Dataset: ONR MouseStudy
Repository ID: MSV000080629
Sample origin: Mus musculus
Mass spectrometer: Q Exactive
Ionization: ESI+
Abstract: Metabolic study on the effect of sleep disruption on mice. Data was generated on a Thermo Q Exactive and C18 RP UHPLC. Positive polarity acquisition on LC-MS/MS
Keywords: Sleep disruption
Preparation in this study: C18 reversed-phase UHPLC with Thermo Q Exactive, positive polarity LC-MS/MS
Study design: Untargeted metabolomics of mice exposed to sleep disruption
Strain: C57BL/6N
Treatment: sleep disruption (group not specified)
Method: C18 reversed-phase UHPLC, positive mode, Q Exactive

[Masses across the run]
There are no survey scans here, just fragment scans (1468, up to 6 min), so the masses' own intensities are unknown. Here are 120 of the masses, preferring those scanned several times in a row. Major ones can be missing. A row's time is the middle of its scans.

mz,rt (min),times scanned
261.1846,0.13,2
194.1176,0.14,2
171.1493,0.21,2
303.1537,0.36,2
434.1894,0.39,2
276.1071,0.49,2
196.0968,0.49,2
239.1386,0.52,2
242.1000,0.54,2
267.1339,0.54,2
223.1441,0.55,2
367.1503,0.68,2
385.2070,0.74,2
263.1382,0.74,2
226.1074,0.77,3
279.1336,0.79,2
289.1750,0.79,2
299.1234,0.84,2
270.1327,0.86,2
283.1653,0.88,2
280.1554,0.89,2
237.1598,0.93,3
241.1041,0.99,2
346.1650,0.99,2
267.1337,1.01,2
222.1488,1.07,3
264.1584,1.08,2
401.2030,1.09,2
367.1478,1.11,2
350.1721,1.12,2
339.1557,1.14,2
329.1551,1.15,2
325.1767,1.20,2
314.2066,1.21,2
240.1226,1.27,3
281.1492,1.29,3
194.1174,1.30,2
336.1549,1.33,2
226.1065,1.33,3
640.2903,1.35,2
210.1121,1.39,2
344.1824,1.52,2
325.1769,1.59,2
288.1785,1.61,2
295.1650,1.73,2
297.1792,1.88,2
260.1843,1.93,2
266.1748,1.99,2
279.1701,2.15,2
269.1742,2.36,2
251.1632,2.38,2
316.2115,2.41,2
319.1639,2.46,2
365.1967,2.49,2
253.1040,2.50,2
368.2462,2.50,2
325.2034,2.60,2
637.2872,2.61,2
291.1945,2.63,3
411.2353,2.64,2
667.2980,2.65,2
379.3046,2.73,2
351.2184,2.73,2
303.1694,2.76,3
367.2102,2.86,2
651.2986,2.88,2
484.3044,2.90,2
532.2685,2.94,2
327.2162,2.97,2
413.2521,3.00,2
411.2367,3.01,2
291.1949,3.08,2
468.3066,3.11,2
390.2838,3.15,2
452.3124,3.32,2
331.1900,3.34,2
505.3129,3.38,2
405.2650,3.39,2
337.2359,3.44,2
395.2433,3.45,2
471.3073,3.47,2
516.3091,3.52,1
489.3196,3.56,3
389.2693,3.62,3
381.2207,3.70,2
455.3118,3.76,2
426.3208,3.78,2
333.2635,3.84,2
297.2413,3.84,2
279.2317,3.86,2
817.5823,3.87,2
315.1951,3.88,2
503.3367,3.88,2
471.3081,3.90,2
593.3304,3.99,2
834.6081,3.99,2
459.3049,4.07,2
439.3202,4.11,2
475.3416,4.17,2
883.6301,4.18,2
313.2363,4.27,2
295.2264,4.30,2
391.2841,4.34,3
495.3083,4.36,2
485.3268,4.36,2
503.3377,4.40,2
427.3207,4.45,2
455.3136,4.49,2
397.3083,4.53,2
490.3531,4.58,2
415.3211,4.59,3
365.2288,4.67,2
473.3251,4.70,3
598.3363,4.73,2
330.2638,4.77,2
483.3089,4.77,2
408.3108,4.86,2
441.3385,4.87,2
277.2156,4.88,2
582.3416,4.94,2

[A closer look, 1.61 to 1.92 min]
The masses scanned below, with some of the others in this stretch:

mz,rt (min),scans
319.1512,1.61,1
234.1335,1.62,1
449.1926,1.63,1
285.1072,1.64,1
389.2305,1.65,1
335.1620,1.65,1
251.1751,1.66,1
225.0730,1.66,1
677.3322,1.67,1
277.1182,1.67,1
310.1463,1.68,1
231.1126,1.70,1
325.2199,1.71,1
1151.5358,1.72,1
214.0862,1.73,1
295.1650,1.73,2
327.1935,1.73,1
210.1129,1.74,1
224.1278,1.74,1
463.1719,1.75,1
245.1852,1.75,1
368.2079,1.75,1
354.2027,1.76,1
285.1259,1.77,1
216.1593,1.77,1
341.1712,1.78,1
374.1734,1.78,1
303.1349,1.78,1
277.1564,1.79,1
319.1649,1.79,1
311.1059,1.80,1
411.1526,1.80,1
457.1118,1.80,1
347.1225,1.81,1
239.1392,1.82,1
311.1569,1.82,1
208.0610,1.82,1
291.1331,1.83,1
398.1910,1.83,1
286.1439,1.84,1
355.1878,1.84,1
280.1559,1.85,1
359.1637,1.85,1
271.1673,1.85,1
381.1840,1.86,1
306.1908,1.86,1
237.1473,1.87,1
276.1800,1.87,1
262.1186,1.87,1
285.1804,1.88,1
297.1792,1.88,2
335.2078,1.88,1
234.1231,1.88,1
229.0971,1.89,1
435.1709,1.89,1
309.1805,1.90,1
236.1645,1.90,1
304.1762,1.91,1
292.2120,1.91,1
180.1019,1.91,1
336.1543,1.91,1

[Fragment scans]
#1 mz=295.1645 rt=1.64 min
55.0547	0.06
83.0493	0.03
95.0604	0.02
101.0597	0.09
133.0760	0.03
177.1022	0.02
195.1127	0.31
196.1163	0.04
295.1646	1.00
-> Ion formula C15H23N2O4+; adduct and structure open. Estimated probability 1.00.
Peaks: 55.0547 C4H7+; 83.0493 C5H7O+; 95.0604 C5H7N2+; 101.0597 C5H9O2+ (C10H14N2O2 lost); 133.0760 C8H9N2+ (C7H14O4 lost); 177.1022 C10H13N2O+ (C5H10O3 lost); 195.1127 C10H15N2O2+ (C5H8O2 lost); 295.1646 C15H23N2O4+ precursor

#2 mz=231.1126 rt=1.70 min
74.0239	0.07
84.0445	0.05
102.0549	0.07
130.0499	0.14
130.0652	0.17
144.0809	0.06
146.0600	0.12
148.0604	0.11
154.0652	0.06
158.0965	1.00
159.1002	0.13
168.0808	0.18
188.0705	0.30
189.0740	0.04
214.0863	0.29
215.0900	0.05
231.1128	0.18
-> Neutral formula C13H14N2O2 ([M+H]+); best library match Tetrahydroharman-3-carboxylic acid, SMILES CC1NC(C(=O)O)Cc2c1[nH]c1ccccc21. Belongs to Alkaloids and derivatives / Harmala alkaloids.
Peaks: 74.0239 C2H4NO2+ (C11H11N lost); 102.0549 C4H8NO2+ (C9H7N lost); 130.0652 C9H8N+ indolylmethyl (quinolinium); 144.0809 C10H10N+ (C3H5NO2 lost); 146.0600 C9H8NO+ (C4H7NO lost); 154.0652 C11H8N+ (C2H7NO2 lost); 158.0965 C11H12N+ (C2H3NO2 lost); 168.0808 C12H10N+ (CH5NO2 lost); 188.0705 C11H10NO2+ (C2H5N lost); 214.0863 C13H12NO2+ (NH3 lost); 231.1128 C13H15N2O2+ precursor

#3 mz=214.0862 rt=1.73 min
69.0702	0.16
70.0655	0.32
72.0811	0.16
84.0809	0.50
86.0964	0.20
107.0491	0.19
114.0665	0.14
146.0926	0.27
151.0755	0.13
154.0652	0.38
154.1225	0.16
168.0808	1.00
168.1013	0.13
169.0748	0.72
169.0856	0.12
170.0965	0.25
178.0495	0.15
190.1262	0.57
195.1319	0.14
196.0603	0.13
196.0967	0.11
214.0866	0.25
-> Appears at about the same time as scan 2, and the two masses fit one molecule, C13H14N2O2, as [M+H]+ there and [M+H-NH3]+ here. That would make the ion C13H12NO2+.

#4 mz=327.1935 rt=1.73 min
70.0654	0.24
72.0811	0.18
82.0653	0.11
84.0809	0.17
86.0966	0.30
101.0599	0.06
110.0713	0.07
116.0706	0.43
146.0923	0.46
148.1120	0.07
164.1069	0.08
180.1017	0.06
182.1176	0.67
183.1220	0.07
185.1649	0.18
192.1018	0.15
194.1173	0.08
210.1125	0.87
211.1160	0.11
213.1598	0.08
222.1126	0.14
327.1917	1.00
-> Tentative composition C16H27N2O5+. Estimated probability 0.74.
Peaks: 70.0654 C4H8N+; 72.0811 C4H10N+; 82.0653 C5H8N+; 84.0809 C5H10N+; 86.0966 C5H12N+; 101.0599 C5H9O2+; 116.0706 C5H10NO2+; 148.1120 C10H14N+ (C6H13NO5 lost); 164.1069 C10H14NO+ (C6H13NO4 lost); 180.1017 C10H14NO2+ (C6H13NO3 lost); 182.1176 C10H16NO2+ (C6H11NO3 lost); 185.1649 C10H21N2O+ (C6H6O4 lost); 192.1018 C11H14NO2+ (C5H13NO3 lost); 194.1173 C11H16NO2+ (C5H11NO3 lost); 210.1125 C11H16NO3+ (C5H11NO2 lost); 213.1598 C11H21N2O2+ (C5H6O3 lost); 222.1126 C12H16NO3+ (C4H11NO2 lost); 327.1917 C16H27N2O5+ precursor

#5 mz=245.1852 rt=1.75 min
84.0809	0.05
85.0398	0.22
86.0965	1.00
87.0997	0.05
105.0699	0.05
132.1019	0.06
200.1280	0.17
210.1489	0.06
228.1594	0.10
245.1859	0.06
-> Likely formula C12H24N2O3 ([M+H]+, ion C12H25N2O3+). Estimated probability 0.94. Class: Carboxylic acids and derivatives.
Chance of each structure for C12H24N2O3 [M+H]+: H-Leu-Ile-OH, CCC(C)C(NC(=O)C(N)CC(C)C)C(=O)O, p=7%; Leucylleucine, CC(C)CC(N)C(=O)NC(CC(C)C)C(=O)O, p=5%; not listed, p=88%
Peaks: 84.0809 C5H10N+ (C7H15NO3 lost); 85.0398 C3H5N2O+ (C9H20O2 lost); 86.0965 C5H12N+ (C7H13NO3 lost); 105.0699 C8H9+; 132.1019 C6H14NO2+ (C6H11NO lost); 200.1280 C10H18NO3+ (C2H7N lost); 210.1489 C12H20NO2+ (H2O + NH3 lost); 228.1594 C12H22NO3+ (NH3 lost); 245.1859 C12H25N2O3+ precursor

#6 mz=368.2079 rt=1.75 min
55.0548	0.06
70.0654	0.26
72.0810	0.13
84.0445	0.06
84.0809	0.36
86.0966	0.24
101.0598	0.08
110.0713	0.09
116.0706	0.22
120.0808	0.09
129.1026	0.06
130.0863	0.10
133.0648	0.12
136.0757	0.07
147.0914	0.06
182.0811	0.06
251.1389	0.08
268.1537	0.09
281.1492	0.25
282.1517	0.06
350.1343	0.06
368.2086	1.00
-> Small ions: 147.0914 C9H11N2+, 130.0863 C6H12NO2+, 129.1026 C6H13N2O+, 120.0808 C8H10N+, 116.0706 C5H10NO2+, 101.0598 C5H9O2+, 86.0966 C5H12N+, 84.0809 C5H10N+, 84.0445 C4H6NO+, 72.0810 C4H10N+, 70.0654 C4H8N+, 55.0548 C4H7+. Often a marker: 120.0808 (phenylalanine immonium), 86.0966 (leucine or isoleucine immonium), 84.0809 (lysine or pipecolate immonium); isomers are possible. No formula scored well. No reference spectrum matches.

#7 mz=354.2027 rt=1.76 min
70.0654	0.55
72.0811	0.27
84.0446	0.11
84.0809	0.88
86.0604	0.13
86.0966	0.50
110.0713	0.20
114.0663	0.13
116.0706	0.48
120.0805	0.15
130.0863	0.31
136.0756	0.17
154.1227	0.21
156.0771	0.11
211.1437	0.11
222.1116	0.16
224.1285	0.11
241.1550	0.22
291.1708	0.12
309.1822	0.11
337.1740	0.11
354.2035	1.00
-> Tentative composition C17H28N3O5+. Another ion of the same compound would help confirm this. Estimated probability 0.51.
Peaks: 70.0654 C4H8N+; 72.0811 C4H10N+; 84.0446 C4H6NO+; 84.0809 C5H10N+; 86.0604 C4H8NO+; 86.0966 C5H12N+; 110.0713 C5H8N3+; 114.0663 C4H8N3O+; 116.0706 C5H10NO2+; 120.0805 C8H10N+; 130.0863 C6H12NO2+; 136.0756 C8H10NO+; 154.1227 C9H16NO+; 156.0771 C6H10N3O2+ (C11H18O3 lost); 211.1437 C11H19N2O2+ (C6H9NO3 lost); 222.1116 C12H16NO3+ (C5H12N2O2 lost); 224.1285 C12H18NO3+ (C5H10N2O2 lost); 241.1550 C12H21N2O3+ (C5H7NO2 lost); 291.1708 C16H23N2O3+ (CH5NO2 lost); 309.1822 C16H25N2O4+ (CH3NO lost); 337.1740 C17H25N2O5+ (NH3 lost); 354.2035 C17H28N3O5+ precursor

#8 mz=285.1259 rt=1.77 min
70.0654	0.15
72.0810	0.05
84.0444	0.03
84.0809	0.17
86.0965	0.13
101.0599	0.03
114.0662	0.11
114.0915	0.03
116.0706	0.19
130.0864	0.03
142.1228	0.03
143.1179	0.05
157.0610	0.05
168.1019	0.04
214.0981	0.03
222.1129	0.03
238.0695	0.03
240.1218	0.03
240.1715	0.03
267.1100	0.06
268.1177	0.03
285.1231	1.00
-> Small ions: 142.1228 C8H16NO+, 130.0864 C6H12NO2+, 116.0706 C5H10NO2+, 114.0915 C6H12NO+, 101.0599 C5H9O2+, 86.0965 C5H12N+, 84.0809 C5H10N+, 84.0444 C4H6NO+, 72.0810 C4H10N+, 70.0654 C4H8N+. Often a marker: 86.0965 (leucine or isoleucine immonium), 84.0809 (lysine or pipecolate immonium), 70.0654 (proline immonium); isomers are possible. Ranked ion formulas (unconfirmed): C13H21N2O3S+ 0.14. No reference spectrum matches.

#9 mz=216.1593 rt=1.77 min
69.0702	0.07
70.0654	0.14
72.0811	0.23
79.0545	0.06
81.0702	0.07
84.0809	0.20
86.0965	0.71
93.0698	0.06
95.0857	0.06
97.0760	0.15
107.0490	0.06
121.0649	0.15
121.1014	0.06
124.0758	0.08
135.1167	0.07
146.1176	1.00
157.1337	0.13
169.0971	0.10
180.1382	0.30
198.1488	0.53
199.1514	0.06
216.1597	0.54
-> Ion formula C11H22NO3+; adduct and structure open. Estimated probability 0.99.
Peaks: 69.0702 C5H9+ (C6H13NO3 lost); 70.0654 C4H8N+ (C7H14O3 lost); 72.0811 C4H10N+ (C7H12O3 lost); 79.0545 C6H7+; 81.0702 C6H9+ (C5H13NO3 lost); 84.0809 C5H10N+ (C6H12O3 lost); 86.0965 C5H12N+ (C6H10O3 lost); 93.0698 C7H9+; 95.0857 C7H11+ (C4H11NO3 lost); 107.0490 C7H7O+; 121.0649 C8H9O+; 135.1167 C10H15+; 146.1176 C7H16NO2+ (C4H6O lost); 180.1382 C11H18NO+ (2 H2O lost); 198.1488 C11H20NO2+ (H2O lost); 216.1597 C11H22NO3+ precursor

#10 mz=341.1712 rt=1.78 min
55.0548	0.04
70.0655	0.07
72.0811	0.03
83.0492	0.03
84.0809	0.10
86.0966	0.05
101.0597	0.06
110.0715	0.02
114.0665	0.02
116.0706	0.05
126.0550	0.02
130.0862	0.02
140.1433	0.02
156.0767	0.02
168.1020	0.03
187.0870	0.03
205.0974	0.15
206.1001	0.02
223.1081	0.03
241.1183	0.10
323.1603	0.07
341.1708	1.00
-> Likely formula C16H24N2O6 ([M+H]+, ion C16H25N2O6+). Estimated probability 0.72.
Chance of each structure for C16H24N2O6 [M+H]+: Miridesap, O=C(O)C1CCCN1C(=O)CCCCC(=O)N1CCCC1C(=O)O, p=11%; not listed, p=89%
Peaks: 55.0548 C4H7+; 70.0655 C4H8N+; 72.0811 C4H10N+; 83.0492 C5H7O+; 84.0809 C5H10N+; 86.0966 C5H12N+; 101.0597 C5H9O2+; 116.0706 C5H10NO2+; 126.0550 C6H8NO2+; 130.0862 C6H12NO2+; 140.1433 C9H18N+; 168.1020 C9H14NO2+ (C7H11NO4 lost); 187.0870 C11H11N2O+; 205.0974 C11H13N2O2+ (C5H12O4 lost); 223.1081 C11H15N2O3+ (C5H10O3 lost); 241.1183 C11H17N2O4+ (C5H8O2 lost); 323.1603 C16H23N2O5+ (H2O lost); 341.1708 C16H25N2O6+ precursor

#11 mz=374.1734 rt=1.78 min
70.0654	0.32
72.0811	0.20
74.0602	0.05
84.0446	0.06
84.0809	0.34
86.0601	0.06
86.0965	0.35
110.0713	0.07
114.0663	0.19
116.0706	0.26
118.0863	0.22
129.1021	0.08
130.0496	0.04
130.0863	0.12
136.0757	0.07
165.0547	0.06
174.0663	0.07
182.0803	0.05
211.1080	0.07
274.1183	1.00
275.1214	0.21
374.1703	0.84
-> Ranked ion formulas (unconfirmed): C16H28N3O5S+ 0.61. The first would be C16H27N3O5S as [M+H]+. If C16H28N3O5S+: peaks explained: 274.1183 C14H16N3O3+, 211.1080 C10H15N2O3+, 182.0803 C9H12NO3+, 174.0663 C9H8N3O+, 165.0547 C9H9O3+, 136.0757 C8H10NO+, 130.0863 C6H12NO2+, 130.0496 C5H8NO3+, 129.1021 C6H13N2O+, 118.0863 C5H12NO2+, 116.0706 C5H10NO2+, 114.0663 C4H8N3O+, 110.0713 C5H8N3+, 86.0965 C5H12N+, 86.0601 C4H8NO+, 84.0809 C5H10N+, 84.0446 C4H6NO+, 74.0602 C3H8NO+, 72.0811 C4H10N+, 70.0654 C4H8N+. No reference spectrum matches.

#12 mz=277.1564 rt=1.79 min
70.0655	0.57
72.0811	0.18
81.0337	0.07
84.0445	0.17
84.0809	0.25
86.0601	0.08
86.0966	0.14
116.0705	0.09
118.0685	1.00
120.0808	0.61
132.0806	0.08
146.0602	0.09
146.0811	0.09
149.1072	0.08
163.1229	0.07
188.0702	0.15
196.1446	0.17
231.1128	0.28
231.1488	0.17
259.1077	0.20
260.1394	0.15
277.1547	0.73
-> Small ions: 163.1229 C10H15N2+, 149.1072 C9H13N2+, 146.0811 C6H12NO3+, 132.0806 C9H10N+, 120.0808 C8H10N+, 116.0705 C5H10NO2+, 86.0966 C5H12N+, 86.0601 C4H8NO+, 84.0809 C5H10N+, 84.0445 C4H6NO+, 81.0337 C5H5O+, 72.0811 C4H10N+, 70.0655 C4H8N+. Often a marker: 120.0808 (phenylalanine immonium), 84.0809 (lysine or pipecolate immonium), 84.0445 (glutamate or glutamine fragment); isomers are possible. Ranked ion formulas (unconfirmed): C12H25N2O3S+ 0.39. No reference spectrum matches. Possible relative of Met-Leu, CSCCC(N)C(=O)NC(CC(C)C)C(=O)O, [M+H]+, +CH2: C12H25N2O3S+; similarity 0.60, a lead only.

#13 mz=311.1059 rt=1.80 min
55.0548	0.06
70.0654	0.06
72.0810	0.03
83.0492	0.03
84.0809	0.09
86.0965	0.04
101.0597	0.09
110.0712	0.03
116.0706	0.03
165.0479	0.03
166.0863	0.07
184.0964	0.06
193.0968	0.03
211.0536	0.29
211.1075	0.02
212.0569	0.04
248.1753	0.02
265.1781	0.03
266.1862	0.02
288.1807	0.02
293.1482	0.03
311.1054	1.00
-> Neutral losses: C6H10O4 to 165.0479. Small ions: 116.0706 C5H10NO2+, 110.0712 C5H8N3+, 101.0597 C5H9O2+, 86.0965 C5H12N+, 84.0809 C5H10N+, 83.0492 C5H7O+, 72.0810 C4H10N+, 70.0654 C4H8N+, 55.0548 C4H7+. Often a marker: 84.0809 (lysine or pipecolate immonium), 70.0654 (proline immonium); isomers are possible. Ranked ion formulas (unconfirmed): C14H19N2O4S+ 0.38. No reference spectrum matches.

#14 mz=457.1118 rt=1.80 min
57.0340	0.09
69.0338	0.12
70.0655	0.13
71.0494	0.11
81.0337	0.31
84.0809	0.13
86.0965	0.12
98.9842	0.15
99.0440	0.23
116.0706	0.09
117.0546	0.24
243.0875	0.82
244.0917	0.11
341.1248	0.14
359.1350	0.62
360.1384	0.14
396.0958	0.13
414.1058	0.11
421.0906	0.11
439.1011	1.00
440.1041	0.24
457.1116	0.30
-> [M+H]+, C17H21N4O9P, Cc1cc2nc3c(=O)[nH]c(=O)nc-3n(CC(O)C(O)C(O)COP(=O)(O)O)c2cc1C, flavin mononucleotide [level 2]. Belongs to Flavin nucleotides.
Peaks: 57.0340 C3H5O+; 69.0338 C4H5O+; 70.0655 C4H8N+; 71.0494 C4H7O+; 81.0337 C5H5O+; 84.0809 C5H10N+; 98.9842 H4O4P+; 99.0440 C5H7O2+; 116.0706 C5H10NO2+; 117.0546 C5H9O3+; 359.1350 C17H19N4O5+ (H3PO4 lost); 396.0958 C16H19N3O7P+ (CH3NO2 lost); 414.1058 C16H21N3O8P+ (HNCO lost); 421.0906 C17H18N4O7P+ (2 H2O lost); 439.1011 C17H20N4O8P+ (H2O lost); 457.1116 C17H22N4O9P+ precursor

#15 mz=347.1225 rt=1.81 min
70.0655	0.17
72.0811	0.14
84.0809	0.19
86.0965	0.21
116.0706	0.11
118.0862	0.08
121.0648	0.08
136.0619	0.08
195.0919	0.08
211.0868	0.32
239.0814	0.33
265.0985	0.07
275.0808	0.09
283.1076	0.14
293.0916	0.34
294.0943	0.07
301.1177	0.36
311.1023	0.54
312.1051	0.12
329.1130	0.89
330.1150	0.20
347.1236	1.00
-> Tentative composition C17H19N2O6+. Estimated probability 0.69.
Chance of each structure for C17H18N2O6 [M+H]+: O=C(O)c1cc2c([nH]c3ccccc32)c(C(O)CC(O)C(O)CO)n1 (in silico), p=11%; not listed, p=89%
Peaks: 70.0655 C4H8N+; 72.0811 C4H10N+; 84.0809 C5H10N+; 86.0965 C5H12N+; 116.0706 C5H10NO2+; 118.0862 C5H12NO2+; 121.0648 C8H9O+; 195.0919 C13H11N2+ (C4H8O6 lost); 211.0868 C13H11N2O+ (C4H8O5 lost); 239.0814 C14H11N2O2+ (C3H8O4 lost); 265.0985 C16H13N2O2+; 275.0808 C17H11N2O2+; 283.1076 C16H15N2O3+ (CH2O2 + H2O lost); 293.0916 C17H13N2O3+ (3 H2O lost); 301.1177 C16H17N2O4+ (CH2O2 lost); 311.1023 C17H15N2O4+ (2 H2O lost); 329.1130 C17H17N2O5+ (H2O lost); 347.1236 C17H19N2O6+ precursor

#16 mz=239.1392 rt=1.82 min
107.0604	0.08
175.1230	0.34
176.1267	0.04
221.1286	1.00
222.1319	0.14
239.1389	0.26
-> Likely formula C12H18N2O3 ([M+H]+, ion C12H19N2O3+). Estimated probability 0.97. Class: Carboxylic acids and derivatives.
Peaks: 107.0604 C6H7N2+ (C6H12O3 lost); 175.1230 C11H15N2+ (CH2O2 + H2O lost); 221.1286 C12H17N2O2+ (H2O lost); 239.1389 C12H19N2O3+ precursor

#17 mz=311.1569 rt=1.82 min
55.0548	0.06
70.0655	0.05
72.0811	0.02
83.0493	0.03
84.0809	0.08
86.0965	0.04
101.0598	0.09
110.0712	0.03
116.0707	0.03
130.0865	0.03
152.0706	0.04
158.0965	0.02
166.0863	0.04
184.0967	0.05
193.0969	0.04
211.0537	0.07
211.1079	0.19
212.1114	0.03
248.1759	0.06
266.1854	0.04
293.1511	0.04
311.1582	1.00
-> Small ions: 158.0965 C11H12N+, 130.0865 C6H12NO2+, 116.0707 C5H10NO2+, 110.0712 C5H8N3+, 101.0598 C5H9O2+, 86.0965 C5H12N+, 84.0809 C5H10N+, 83.0493 C5H7O+, 72.0811 C4H10N+, 70.0655 C4H8N+, 55.0548 C4H7+. Often a marker: 86.0965 (leucine or isoleucine immonium), 84.0809 (lysine or pipecolate immonium), 70.0655 (proline immonium); isomers are possible. No formula scored well. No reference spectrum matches.

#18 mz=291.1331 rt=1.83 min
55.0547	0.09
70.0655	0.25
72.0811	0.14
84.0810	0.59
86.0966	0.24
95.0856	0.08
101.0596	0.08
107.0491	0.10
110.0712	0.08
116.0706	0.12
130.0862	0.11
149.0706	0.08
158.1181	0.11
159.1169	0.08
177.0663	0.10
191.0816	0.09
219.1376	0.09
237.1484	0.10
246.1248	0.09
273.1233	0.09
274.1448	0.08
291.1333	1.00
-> Tentative composition C15H19N2O4+. Estimated probability 0.79.
Peaks: 55.0547 C4H7+; 70.0655 C4H8N+; 72.0811 C4H10N+; 84.0810 C5H10N+; 86.0966 C5H12N+; 95.0856 C7H11+ (C8H8N2O4 lost); 101.0596 C5H9O2+ (C10H10N2O2 lost); 107.0491 C7H7O+ (C8H12N2O3 lost); 116.0706 C5H10NO2+ (C10H9NO2 lost); 130.0862 C6H12NO2+ (C9H7NO2 lost); 149.0706 C8H9N2O+ (C7H10O3 lost); 159.1169 C12H15+ (C3H4N2O4 lost); 177.0663 C9H9N2O2+ (C6H10O2 lost); 191.0816 C10H11N2O2+ (C5H8O2 lost); 219.1376 C14H19O2+ (CN2O2 lost); 273.1233 C15H17N2O3+ (H2O lost); 291.1333 C15H19N2O4+ precursor

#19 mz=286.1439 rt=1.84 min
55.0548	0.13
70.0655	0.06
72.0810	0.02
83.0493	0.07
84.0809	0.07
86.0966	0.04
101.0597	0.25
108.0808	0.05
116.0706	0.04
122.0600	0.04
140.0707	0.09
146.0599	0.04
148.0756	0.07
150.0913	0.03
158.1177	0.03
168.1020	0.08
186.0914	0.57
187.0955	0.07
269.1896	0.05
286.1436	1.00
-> Ion formula C17H20NO3+; adduct and structure open. Estimated probability 1.00.
Peaks: 55.0548 C4H7+; 70.0655 C4H8N+; 72.0810 C4H10N+; 83.0493 C5H7O+; 84.0809 C5H10N+; 86.0966 C5H12N+; 101.0597 C5H9O2+ (C12H11NO lost); 108.0808 C7H10N+ (C10H10O3 lost); 116.0706 C5H10NO2+ (C12H10O lost); 122.0600 C7H8NO+ (C10H12O2 lost); 140.0707 C7H10NO2+ (C10H10O lost); 146.0599 C9H8NO+ (C8H12O2 lost); 148.0756 C9H10NO+ (C8H10O2 lost); 150.0913 C9H12NO+ (C8H8O2 lost); 168.1020 C9H14NO2+ (C8H6O lost); 186.0914 C12H12NO+ (C5H8O2 lost); 286.1436 C17H20NO3+ precursor

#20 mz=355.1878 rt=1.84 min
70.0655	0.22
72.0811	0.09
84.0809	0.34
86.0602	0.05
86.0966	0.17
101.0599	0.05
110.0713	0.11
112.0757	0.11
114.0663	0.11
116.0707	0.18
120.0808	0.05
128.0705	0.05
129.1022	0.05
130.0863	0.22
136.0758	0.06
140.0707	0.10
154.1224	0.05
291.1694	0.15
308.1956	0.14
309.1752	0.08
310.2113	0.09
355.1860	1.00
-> Small ions: 140.0707 C7H10NO2+, 136.0758 C8H10NO+, 130.0863 C6H12NO2+, 120.0808 C8H10N+, 116.0707 C5H10NO2+, 101.0599 C5H9O2+, 86.0966 C5H12N+, 86.0602 C4H8NO+, 84.0809 C5H10N+, 72.0811 C4H10N+, 70.0655 C4H8N+. Often a marker: 136.0758 (tyrosine immonium), 120.0808 (phenylalanine immonium), 86.0966 (leucine or isoleucine immonium); isomers are possible. No formula scored well. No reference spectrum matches.

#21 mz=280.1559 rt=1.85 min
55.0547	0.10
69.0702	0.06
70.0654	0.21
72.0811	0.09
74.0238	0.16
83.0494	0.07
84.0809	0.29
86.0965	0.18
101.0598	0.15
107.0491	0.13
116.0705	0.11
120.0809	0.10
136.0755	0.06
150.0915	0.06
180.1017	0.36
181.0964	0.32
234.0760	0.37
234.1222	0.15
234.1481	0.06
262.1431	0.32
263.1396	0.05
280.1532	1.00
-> Tentative composition C15H22NO4+. A better scan would help confirm this. Estimated probability 0.66.
Chance of each structure for C15H22NO4 [M]+: Feruloylcholine, COc1cc(C=CC(=O)OCC[N+](C)(C)C)ccc1O, p=47%; COc1ccc(C=CC(=O)OCC[N+](C)(C)C)cc1O, p=3%; not listed, p=50%
Peaks: 55.0547 C4H7+; 69.0702 C5H9+; 70.0654 C4H8N+; 72.0811 C4H10N+; 74.0238 C2H4NO2+; 83.0494 C5H7O+ (C10H15NO3 lost); 84.0809 C5H10N+ (C10H12O4 lost); 86.0965 C5H12N+ (C10H10O4 lost); 101.0598 C5H9O2+ (C10H13NO2 lost); 107.0491 C7H7O+ (C8H15NO3 lost); 116.0705 C5H10NO2+ (C10H12O2 lost); 120.0809 C8H10N+ (C7H12O4 lost); 136.0755 C8H10NO+ (C7H12O3 lost); 150.0915 C9H12NO+ (C6H10O3 lost); 180.1017 C10H14NO2+ (C5H8O2 lost); 234.1481 C14H20NO2+ (CH2O2 lost); 262.1431 C15H20NO3+ (H2O lost); 280.1532 C15H22NO4+ precursor

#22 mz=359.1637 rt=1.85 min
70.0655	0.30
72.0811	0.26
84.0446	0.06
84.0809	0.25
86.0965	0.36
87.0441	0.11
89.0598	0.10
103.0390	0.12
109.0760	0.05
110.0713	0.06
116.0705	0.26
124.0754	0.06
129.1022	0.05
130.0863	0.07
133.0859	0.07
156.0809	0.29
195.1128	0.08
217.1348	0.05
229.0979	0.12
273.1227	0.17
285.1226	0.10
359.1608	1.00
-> Small ions: 156.0809 C11H10N+, 130.0863 C6H12NO2+, 116.0705 C5H10NO2+, 109.0760 C6H9N2+, 103.0390 C4H7O3+, 89.0598 C4H9O2+, 87.0441 C4H7O2+, 86.0965 C5H12N+, 84.0809 C5H10N+, 84.0446 C4H6NO+, 72.0811 C4H10N+, 70.0655 C4H8N+. Often a marker: 89.0598 (polyethylene glycol unit), 86.0965 (leucine or isoleucine immonium), 84.0809 (lysine or pipecolate immonium); isomers are possible. Ranked ion formulas (unconfirmed): C16H27N2O5S+ 0.33. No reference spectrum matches.

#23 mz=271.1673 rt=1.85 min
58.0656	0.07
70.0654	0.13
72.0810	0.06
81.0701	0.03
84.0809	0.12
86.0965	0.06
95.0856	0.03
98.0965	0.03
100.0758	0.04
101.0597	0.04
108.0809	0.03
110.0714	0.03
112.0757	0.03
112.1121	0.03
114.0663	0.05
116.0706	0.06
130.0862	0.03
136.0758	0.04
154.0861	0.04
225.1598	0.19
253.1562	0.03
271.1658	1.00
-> Neutral losses: H2O to 253.1562. Small ions: 136.0758 C8H10NO+, 112.1121 C7H14N+, 108.0809 C7H10N+, 101.0597 C5H9O2+, 100.0758 C5H10NO+, 98.0965 C6H12N+, 95.0856 C7H11+, 86.0965 C5H12N+, 84.0809 C5H10N+, 81.0701 C6H9+, 72.0810 C4H10N+, 70.0654 C4H8N+, 58.0656 C3H8N+. Often a marker: 136.0758 (tyrosine immonium), 86.0965 (leucine or isoleucine immonium), 84.0809 (lysine or pipecolate immonium); isomers are possible. No formula scored well. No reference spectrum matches.

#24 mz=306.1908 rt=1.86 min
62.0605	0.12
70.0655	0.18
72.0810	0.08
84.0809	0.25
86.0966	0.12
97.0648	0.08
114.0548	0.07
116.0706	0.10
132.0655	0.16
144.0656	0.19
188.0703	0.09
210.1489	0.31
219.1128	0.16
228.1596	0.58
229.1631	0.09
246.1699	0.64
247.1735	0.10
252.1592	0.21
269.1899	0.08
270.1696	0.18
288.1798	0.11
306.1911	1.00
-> Likely formula C14H27NO6 ([M+H]+, ion C14H28NO6+). Estimated probability 0.87.
Peaks: 62.0605 C2H8NO+; 70.0655 C4H8N+; 72.0810 C4H10N+; 84.0809 C5H10N+; 86.0966 C5H12N+; 97.0648 C6H9O+; 114.0548 C5H8NO2+ (C9H20O4 lost); 116.0706 C5H10NO2+ (C9H18O4 lost); 132.0655 C5H10NO3+ (C9H18O3 lost); 144.0656 C6H10NO3+ (C8H18O3 lost); 210.1489 C12H20NO2+; 228.1596 C12H22NO3+ (C2H6O3 lost); 246.1699 C12H24NO4+ (C2H4O2 lost); 252.1592 C14H22NO3+ (3 H2O lost); 270.1696 C14H24NO4+ (2 H2O lost); 288.1798 C14H26NO5+ (H2O lost); 306.1911 C14H28NO6+ precursor

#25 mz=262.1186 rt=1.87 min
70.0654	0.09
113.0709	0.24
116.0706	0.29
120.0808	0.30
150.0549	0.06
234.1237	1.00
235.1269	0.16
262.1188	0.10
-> Tentative composition C13H16N3O3+. Estimated probability 0.66.
Peaks: 70.0654 C4H8N+ (C9H8N2O3 lost); 113.0709 C5H9N2O+ (C8H7NO2 lost); 116.0706 C5H10NO2+ (C8H6N2O lost); 120.0808 C8H10N+ (C5H6N2O3 lost); 150.0549 C8H8NO2+ (C5H8N2O lost); 234.1237 C12H16N3O2+ (CO lost); 262.1188 C13H16N3O3+ precursor

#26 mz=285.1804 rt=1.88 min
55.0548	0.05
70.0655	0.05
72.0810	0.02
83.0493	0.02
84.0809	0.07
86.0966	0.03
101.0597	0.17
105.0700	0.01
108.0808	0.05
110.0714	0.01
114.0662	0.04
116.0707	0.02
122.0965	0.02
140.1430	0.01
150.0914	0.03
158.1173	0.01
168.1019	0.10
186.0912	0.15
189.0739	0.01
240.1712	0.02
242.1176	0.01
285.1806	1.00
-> Tentative composition C14H25N2O4+. Estimated probability 0.58.
Chance of each structure for C14H24N2O4 [M+H]+: O=C(O)CCCCN=CCCC=NCCCCC(=O)O (in silico), p=13%; not listed, p=87%
Peaks: 55.0548 C4H7+; 70.0655 C4H8N+; 72.0810 C4H10N+; 83.0493 C5H7O+; 84.0809 C5H10N+; 86.0966 C5H12N+ (C9H13NO4 lost); 101.0597 C5H9O2+ (C9H16N2O2 lost); 105.0700 C8H9+ (C6H16N2O4 lost); 108.0808 C7H10N+ (C7H15NO4 lost); 116.0707 C5H10NO2+ (C9H15NO2 lost); 122.0965 C8H12N+ (C6H13NO4 lost); 140.1430 C9H18N+ (C5H7NO4 lost); 150.0914 C9H12NO+ (C5H13NO3 lost); 158.1173 C8H16NO2+ (C6H9NO2 lost); 168.1019 C9H14NO2+ (C5H11NO2 lost); 186.0912 C12H12NO+; 285.1806 C14H25N2O4+ precursor

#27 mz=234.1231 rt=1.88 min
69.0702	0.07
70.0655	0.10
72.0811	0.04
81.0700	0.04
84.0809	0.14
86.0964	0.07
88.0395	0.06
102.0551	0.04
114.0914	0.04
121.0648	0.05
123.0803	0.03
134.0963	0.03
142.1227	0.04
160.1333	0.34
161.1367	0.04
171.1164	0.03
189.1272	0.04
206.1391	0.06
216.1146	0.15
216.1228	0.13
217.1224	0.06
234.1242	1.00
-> Tentative composition C12H16N3O2+. A better scan would help confirm this.

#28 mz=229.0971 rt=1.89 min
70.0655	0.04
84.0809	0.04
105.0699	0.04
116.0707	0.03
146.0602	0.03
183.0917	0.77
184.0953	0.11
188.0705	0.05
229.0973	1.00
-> Tentative composition C13H13N2O2+. Estimated probability 0.76.
Peaks: 70.0655 C4H8N+ (C9H5NO2 lost); 105.0699 C8H9+ (C5H4N2O2 lost); 146.0602 C9H8NO+ (C4H5NO lost); 183.0917 C12H11N2+ (CH2O2 lost); 188.0705 C11H10NO2+ (C2H3N lost); 229.0973 C13H13N2O2+ precursor

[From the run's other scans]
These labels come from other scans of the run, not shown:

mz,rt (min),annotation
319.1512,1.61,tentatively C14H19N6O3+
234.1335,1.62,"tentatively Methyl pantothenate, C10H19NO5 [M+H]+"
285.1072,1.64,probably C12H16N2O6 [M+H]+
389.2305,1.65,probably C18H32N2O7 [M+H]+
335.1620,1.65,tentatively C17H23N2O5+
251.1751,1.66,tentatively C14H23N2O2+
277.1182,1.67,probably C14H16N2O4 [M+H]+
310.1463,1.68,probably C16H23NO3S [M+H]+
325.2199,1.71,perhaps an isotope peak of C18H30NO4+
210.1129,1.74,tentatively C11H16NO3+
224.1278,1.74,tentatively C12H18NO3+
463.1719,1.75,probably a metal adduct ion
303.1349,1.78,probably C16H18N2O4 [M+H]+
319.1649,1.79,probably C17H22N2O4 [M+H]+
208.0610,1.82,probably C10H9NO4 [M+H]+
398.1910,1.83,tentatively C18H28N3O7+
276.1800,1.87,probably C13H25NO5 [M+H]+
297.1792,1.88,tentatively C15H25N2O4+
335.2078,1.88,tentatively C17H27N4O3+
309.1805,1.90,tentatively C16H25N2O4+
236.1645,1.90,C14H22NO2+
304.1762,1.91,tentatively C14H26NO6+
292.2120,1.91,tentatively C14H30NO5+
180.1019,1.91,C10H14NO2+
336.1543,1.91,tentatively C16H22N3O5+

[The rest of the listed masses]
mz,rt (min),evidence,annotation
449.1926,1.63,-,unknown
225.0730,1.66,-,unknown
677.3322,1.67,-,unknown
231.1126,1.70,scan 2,"putatively Tetrahydroharman-3-carboxylic acid, C13H14N2O2 [M+H]+"
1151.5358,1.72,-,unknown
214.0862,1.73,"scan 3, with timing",probably [M+H-NH3]+ of the molecule that gives 231.1126 (putatively Tetrahydroharman-3-carboxylic acid)
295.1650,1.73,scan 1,C15H23N2O4+
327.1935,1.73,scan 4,tentatively C16H27N2O5+
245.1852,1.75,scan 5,probably C12H24N2O3 [M+H]+
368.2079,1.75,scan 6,unknown
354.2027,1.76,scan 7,tentatively C17H28N3O5+
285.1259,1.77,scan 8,unknown
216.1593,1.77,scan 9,C11H22NO3+
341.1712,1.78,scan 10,probably C16H24N2O6 [M+H]+
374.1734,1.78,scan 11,unknown
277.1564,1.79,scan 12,unknown
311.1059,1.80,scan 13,unknown
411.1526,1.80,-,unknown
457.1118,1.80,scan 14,"putatively flavin mononucleotide, C17H21N4O9P [M+H]+"
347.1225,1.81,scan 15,tentatively C17H19N2O6+
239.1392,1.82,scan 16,probably C12H18N2O3 [M+H]+
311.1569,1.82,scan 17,unknown
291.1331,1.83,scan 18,tentatively C15H19N2O4+
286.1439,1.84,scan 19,C17H20NO3+
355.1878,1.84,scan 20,unknown
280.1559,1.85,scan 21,tentatively C15H22NO4+
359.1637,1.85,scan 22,unknown
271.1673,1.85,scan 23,unknown
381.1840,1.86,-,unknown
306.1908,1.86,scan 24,probably C14H27NO6 [M+H]+
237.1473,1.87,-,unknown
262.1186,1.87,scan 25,tentatively C13H16N3O3+
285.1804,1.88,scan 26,tentatively C14H25N2O4+
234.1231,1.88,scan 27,tentatively C12H16N3O2+
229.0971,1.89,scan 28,tentatively C13H13N2O2+
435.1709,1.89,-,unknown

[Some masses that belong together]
- At 1.70 min, 2 masses probably come from one molecule, putatively Tetrahydroharman-3-carboxylic acid (C13H14N2O2): 231.1126 [M+H]+ and 214.0862 [M+H-NH3]+.